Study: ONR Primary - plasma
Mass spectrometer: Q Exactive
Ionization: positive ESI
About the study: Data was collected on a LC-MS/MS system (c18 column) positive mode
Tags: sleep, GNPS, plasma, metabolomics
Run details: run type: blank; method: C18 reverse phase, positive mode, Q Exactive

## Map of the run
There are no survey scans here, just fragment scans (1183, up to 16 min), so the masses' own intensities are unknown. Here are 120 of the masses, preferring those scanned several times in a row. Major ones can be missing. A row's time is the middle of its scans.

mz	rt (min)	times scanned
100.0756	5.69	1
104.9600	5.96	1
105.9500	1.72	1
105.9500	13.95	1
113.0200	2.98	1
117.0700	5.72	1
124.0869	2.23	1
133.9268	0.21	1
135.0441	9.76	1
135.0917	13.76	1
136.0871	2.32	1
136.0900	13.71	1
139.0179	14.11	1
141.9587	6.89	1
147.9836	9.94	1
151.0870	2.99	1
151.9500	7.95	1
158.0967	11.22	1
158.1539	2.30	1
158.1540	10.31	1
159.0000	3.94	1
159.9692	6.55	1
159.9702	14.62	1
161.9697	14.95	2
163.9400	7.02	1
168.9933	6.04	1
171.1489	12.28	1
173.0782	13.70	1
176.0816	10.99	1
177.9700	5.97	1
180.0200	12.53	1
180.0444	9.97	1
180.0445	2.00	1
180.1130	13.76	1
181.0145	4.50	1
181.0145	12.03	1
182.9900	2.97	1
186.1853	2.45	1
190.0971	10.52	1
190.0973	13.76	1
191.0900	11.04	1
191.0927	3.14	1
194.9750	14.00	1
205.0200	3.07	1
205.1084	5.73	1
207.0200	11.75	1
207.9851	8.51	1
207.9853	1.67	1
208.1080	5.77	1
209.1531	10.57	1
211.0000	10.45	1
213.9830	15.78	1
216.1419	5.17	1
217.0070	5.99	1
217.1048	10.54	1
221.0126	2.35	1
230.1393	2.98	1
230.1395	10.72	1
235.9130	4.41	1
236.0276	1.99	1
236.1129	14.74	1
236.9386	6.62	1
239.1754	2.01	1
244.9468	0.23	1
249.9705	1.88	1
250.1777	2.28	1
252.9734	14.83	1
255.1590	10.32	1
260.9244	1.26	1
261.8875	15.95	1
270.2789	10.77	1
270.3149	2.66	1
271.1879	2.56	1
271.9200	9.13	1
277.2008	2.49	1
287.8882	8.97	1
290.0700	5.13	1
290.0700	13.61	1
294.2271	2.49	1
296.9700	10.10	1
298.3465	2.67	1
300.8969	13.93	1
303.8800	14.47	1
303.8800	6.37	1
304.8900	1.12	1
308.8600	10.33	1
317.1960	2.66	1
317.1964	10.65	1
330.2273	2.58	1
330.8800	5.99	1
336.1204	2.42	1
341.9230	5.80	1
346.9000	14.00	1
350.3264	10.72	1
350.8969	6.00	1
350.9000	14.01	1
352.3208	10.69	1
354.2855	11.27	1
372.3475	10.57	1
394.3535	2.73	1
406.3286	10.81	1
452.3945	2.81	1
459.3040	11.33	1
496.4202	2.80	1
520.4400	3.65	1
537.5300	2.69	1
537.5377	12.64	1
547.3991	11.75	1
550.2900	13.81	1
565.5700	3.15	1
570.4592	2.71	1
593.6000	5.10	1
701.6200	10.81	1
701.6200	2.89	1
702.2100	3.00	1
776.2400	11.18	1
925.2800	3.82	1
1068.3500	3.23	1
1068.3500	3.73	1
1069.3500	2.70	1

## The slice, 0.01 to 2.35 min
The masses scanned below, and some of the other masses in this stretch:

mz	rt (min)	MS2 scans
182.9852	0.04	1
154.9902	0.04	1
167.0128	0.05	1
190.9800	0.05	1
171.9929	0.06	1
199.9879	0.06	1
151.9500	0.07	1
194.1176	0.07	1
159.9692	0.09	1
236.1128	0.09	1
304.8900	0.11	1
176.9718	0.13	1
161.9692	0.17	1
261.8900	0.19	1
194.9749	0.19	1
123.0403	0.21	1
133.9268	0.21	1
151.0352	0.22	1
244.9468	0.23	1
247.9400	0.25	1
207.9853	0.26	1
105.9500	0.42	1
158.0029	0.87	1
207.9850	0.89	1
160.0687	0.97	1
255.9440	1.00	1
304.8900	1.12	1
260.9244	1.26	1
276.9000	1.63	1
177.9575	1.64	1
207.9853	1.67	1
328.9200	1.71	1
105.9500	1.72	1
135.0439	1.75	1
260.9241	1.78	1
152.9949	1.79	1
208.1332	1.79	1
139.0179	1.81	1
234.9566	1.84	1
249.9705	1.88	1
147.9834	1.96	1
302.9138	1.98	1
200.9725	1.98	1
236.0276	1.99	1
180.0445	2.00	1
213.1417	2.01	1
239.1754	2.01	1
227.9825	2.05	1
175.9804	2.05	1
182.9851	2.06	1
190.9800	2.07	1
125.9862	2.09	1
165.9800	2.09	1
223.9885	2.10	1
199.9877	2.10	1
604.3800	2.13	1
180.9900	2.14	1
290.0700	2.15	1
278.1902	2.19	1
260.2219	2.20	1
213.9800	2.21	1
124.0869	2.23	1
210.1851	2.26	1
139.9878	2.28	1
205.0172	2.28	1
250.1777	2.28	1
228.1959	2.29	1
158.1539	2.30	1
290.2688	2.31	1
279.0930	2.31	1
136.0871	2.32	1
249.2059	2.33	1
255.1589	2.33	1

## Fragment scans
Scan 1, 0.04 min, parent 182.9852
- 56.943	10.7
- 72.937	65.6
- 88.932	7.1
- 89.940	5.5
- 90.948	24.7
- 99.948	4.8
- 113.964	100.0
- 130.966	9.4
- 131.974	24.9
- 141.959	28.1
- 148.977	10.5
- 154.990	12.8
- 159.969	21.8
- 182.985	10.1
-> Reads as inorganic or metal-containing ion.

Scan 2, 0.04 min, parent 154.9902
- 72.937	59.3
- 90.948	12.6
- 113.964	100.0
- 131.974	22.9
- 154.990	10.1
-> Reads as inorganic or metal-containing ion.

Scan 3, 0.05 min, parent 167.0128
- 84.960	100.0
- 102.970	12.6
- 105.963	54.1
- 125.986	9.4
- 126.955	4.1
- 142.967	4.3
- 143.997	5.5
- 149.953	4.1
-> Reads as inorganic or metal-containing ion.

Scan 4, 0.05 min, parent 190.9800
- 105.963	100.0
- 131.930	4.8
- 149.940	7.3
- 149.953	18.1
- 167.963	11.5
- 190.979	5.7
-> Reads as inorganic or metal-containing ion.

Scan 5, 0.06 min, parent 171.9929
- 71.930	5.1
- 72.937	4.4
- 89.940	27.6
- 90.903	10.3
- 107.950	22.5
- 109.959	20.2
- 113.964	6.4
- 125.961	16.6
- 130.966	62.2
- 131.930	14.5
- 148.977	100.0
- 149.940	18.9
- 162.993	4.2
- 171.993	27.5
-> Reads as inorganic or metal-containing ion.

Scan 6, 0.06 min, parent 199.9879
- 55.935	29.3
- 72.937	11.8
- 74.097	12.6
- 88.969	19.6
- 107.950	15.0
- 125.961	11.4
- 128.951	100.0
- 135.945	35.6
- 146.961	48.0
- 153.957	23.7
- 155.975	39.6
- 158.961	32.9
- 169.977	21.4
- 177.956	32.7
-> Reads as inorganic or metal-containing ion.

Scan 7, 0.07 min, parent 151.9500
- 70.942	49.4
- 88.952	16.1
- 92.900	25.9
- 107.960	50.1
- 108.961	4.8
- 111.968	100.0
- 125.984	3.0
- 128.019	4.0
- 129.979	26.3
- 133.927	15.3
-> Reads as inorganic or metal-containing ion.

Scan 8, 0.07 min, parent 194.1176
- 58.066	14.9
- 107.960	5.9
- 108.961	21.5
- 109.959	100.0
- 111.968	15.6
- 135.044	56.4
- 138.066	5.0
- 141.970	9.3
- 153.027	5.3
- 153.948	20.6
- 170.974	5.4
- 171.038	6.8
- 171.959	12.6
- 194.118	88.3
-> Best ion formula, uncertain: C11H16NO2+. Much of the strong signal is not assigned to this ion.

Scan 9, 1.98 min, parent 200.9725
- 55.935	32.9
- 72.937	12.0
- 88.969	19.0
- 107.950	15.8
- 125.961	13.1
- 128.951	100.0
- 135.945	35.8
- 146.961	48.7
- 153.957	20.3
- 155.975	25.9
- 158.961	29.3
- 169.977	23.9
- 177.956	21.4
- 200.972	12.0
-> Reads as inorganic or metal-containing ion.

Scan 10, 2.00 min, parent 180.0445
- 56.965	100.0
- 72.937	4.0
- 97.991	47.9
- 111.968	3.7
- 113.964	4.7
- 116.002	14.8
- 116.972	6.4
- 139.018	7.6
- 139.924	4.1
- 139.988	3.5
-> Likely calcium adduct ion: CaC6H10N3O+.

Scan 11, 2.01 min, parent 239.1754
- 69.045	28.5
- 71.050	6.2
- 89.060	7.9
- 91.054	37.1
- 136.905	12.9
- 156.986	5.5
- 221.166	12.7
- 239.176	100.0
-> Ion C13H23N2O2+, likely [M+H]+ of C13H22N2O2; structure open.
Assigned peaks: 69.045 C3H5N2+ | 91.054 C7H7+ | 221.166 C13H21N2O+ | 239.176 precursor

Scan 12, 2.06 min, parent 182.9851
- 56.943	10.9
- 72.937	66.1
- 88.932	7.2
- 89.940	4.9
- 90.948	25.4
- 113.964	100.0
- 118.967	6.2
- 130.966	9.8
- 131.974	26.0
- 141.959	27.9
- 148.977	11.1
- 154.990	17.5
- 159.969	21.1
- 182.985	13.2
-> Reads as inorganic or metal-containing ion.

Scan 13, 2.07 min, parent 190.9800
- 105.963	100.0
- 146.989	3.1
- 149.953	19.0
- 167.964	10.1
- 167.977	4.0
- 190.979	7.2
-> Reads as inorganic or metal-containing ion.

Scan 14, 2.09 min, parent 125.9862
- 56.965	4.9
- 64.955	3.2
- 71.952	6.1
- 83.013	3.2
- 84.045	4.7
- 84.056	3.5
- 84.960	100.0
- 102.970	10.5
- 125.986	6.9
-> Likely calcium adduct ion: CaC3H4NO2+.

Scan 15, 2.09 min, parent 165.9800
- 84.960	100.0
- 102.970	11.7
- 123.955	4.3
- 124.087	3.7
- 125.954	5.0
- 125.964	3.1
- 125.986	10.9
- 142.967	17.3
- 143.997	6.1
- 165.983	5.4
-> Reads as inorganic or metal-containing ion.

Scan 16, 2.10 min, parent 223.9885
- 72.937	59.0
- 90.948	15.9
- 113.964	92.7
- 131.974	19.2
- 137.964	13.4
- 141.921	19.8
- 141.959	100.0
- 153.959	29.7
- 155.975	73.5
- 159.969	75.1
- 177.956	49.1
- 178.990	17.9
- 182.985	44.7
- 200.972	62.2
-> Reads as inorganic or metal-containing ion.

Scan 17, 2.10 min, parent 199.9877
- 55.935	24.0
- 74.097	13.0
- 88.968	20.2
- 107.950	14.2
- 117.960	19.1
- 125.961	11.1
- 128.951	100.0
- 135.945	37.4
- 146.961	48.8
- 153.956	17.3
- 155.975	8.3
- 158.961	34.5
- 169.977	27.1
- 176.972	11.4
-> Reads as inorganic or metal-containing ion.

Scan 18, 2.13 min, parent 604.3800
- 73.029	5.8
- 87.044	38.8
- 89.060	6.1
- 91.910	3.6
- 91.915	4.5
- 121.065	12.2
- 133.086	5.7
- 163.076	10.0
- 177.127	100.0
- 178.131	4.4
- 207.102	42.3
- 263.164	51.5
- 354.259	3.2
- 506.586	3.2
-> Likely Cc1cc(CCC(=O)OCCOCCOCCOC(=O)CCc2cc(C)c(O)c(C(C)(C)C)c2)cc(C(C)(C)C)c1O (C34H50O8, [M+NH4]+). Likely class: Benzene and substituted derivatives.
Chance of each structure for C34H50O8 [M+NH4]+: Cc1cc(CCC(=O)OCCOCCOCCOC(=O)CCc2cc(C)c(O)c(C(C)(C)C)c2)cc(C(C)(C)C)c1O, p=0.84 | none of these, p=0.16
Assigned peaks: 73.029 C3H5O2+ | 87.044 C4H7O2+ | 121.065 C8H9O+ | 163.076 C10H11O2+ | 177.127 C12H17O+ (*Cc1cc(C)c(O)c(C(C)(C)C)c1) | 207.102 C12H15O3+ | 263.164 C16H23O3+ (*CCOC(=O)CCc1cc(C)c(O)c(C(C)(C)C)c1)

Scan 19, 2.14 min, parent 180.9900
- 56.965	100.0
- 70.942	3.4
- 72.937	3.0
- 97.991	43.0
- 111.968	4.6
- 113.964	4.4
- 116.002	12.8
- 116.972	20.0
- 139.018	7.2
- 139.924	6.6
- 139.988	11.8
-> Reads as inorganic or metal-containing ion.

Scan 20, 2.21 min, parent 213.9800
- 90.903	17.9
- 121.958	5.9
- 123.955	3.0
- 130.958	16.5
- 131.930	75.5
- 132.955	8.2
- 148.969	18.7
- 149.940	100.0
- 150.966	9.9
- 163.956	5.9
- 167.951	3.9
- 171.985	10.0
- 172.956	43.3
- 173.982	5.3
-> Reads as inorganic or metal-containing ion.

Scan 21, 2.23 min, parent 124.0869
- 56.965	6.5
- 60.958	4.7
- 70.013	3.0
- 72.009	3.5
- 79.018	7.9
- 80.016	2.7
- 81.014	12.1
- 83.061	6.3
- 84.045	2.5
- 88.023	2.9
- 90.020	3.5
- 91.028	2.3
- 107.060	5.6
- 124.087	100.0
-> Best ion formula, uncertain: C6H10N3+.

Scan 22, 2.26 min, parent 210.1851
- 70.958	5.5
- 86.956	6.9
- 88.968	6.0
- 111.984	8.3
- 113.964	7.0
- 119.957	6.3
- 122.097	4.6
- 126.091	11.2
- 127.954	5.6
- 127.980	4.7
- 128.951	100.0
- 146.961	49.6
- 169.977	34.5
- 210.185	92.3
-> Reads as inorganic or metal-containing ion.

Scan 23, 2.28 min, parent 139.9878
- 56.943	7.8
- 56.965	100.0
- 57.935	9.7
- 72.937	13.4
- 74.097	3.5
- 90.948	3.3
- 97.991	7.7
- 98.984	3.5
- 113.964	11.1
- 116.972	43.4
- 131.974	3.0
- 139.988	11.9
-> Reads as inorganic or metal-containing ion.

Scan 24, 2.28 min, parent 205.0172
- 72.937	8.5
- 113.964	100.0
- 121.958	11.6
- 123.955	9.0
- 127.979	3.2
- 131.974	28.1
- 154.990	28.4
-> Reads as inorganic or metal-containing ion.

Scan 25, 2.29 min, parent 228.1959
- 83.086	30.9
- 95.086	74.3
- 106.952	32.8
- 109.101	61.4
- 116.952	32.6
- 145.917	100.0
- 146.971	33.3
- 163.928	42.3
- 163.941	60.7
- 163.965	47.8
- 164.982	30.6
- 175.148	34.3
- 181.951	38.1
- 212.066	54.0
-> Ion formula C13H26NO2+; adduct and structure open. Much of the strong signal is not assigned to this ion.

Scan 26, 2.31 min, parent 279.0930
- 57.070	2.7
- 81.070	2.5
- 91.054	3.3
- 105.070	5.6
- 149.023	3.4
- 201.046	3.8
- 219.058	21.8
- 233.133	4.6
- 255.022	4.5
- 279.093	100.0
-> Best ion formula, uncertain: C18H16OP+.

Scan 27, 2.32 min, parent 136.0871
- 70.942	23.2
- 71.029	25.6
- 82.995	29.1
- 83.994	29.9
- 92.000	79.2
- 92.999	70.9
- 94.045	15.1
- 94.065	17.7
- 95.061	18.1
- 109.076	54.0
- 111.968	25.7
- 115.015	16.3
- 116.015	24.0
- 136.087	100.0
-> Best ion formula, uncertain: C7H10N3+.

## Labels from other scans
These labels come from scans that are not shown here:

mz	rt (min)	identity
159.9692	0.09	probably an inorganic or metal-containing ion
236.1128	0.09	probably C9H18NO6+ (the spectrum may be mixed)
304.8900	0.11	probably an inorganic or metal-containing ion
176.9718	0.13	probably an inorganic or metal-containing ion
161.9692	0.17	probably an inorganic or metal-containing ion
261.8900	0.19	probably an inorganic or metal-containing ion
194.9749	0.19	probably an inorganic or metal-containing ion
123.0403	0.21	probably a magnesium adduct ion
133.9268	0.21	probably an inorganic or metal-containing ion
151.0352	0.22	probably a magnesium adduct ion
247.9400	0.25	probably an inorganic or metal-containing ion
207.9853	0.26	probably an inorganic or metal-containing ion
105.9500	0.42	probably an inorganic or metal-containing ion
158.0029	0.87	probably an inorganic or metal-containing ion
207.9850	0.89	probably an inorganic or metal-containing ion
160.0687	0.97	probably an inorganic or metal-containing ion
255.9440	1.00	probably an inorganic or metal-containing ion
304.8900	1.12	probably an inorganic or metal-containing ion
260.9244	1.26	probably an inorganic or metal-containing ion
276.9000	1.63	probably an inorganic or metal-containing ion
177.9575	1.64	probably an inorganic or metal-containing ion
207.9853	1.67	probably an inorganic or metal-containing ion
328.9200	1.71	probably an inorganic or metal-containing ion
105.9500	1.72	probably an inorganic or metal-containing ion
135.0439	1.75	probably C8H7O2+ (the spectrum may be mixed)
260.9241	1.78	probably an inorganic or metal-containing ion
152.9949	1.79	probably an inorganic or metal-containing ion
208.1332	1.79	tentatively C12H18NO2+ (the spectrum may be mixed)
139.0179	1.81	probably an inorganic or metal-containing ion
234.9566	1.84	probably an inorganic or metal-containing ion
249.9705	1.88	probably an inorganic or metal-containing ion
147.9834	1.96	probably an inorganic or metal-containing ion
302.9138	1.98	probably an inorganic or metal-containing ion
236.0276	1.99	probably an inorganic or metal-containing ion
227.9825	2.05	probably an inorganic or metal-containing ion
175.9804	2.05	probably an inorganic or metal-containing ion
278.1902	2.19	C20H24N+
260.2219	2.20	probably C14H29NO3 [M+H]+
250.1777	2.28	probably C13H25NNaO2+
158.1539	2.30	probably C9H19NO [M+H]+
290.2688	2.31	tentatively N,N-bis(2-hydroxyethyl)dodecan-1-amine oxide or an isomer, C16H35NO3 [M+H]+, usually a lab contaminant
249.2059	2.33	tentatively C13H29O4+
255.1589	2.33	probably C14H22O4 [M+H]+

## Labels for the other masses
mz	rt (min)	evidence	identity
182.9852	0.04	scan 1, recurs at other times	probably an inorganic or metal-containing ion (perhaps background, or a peak's tail)
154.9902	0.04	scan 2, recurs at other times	probably an inorganic or metal-containing ion (perhaps background, or a peak's tail)
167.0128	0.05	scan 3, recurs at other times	probably an inorganic or metal-containing ion (perhaps background, or a peak's tail)
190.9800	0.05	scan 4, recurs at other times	probably an inorganic or metal-containing ion (perhaps background, or a peak's tail)
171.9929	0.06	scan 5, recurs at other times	probably an inorganic or metal-containing ion (perhaps background, or a peak's tail)
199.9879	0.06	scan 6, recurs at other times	probably an inorganic or metal-containing ion (perhaps background, or a peak's tail)
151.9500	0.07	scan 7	probably an inorganic or metal-containing ion
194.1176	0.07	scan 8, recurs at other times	tentatively C11H16NO2+ (the spectrum may be mixed) (perhaps background, or a peak's tail)
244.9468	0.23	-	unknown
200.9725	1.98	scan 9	probably an inorganic or metal-containing ion
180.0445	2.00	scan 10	probably a calcium adduct ion
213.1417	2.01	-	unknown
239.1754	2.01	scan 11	probably C13H22N2O2 [M+H]+
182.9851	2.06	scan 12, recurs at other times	probably an inorganic or metal-containing ion (perhaps background, or a peak's tail)
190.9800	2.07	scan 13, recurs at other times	probably an inorganic or metal-containing ion (perhaps background, or a peak's tail)
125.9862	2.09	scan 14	probably a calcium adduct ion
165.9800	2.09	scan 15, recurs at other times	probably an inorganic or metal-containing ion (perhaps background, or a peak's tail)
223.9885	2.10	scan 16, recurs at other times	probably an inorganic or metal-containing ion (perhaps background, or a peak's tail)
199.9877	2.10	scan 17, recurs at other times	probably an inorganic or metal-containing ion (perhaps background, or a peak's tail)
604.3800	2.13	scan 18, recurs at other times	likely Cc1cc(CCC(=O)OCCOCCOCCOC(=O)CCc2cc(C)c(O)c(C(C)(C)C)c2)cc(C(C)(C)C)c1O, C34H50O8 [M+NH4]+, usually a lab contaminant (perhaps background, or a peak's tail)
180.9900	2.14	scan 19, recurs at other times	probably an inorganic or metal-containing ion (perhaps background, or a peak's tail)
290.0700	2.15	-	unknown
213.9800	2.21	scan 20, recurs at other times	probably an inorganic or metal-containing ion (perhaps background, or a peak's tail)
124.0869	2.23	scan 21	tentatively C6H10N3+
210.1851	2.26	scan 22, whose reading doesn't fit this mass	unknown
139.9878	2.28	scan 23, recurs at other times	probably an inorganic or metal-containing ion (perhaps background, or a peak's tail)
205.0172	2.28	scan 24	probably an inorganic or metal-containing ion
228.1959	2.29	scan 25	probably C13H26NO2+ (the spectrum may be mixed)
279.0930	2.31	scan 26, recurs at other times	tentatively C18H16OP+ (perhaps background, or a peak's tail)
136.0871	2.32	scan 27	tentatively C7H10N3+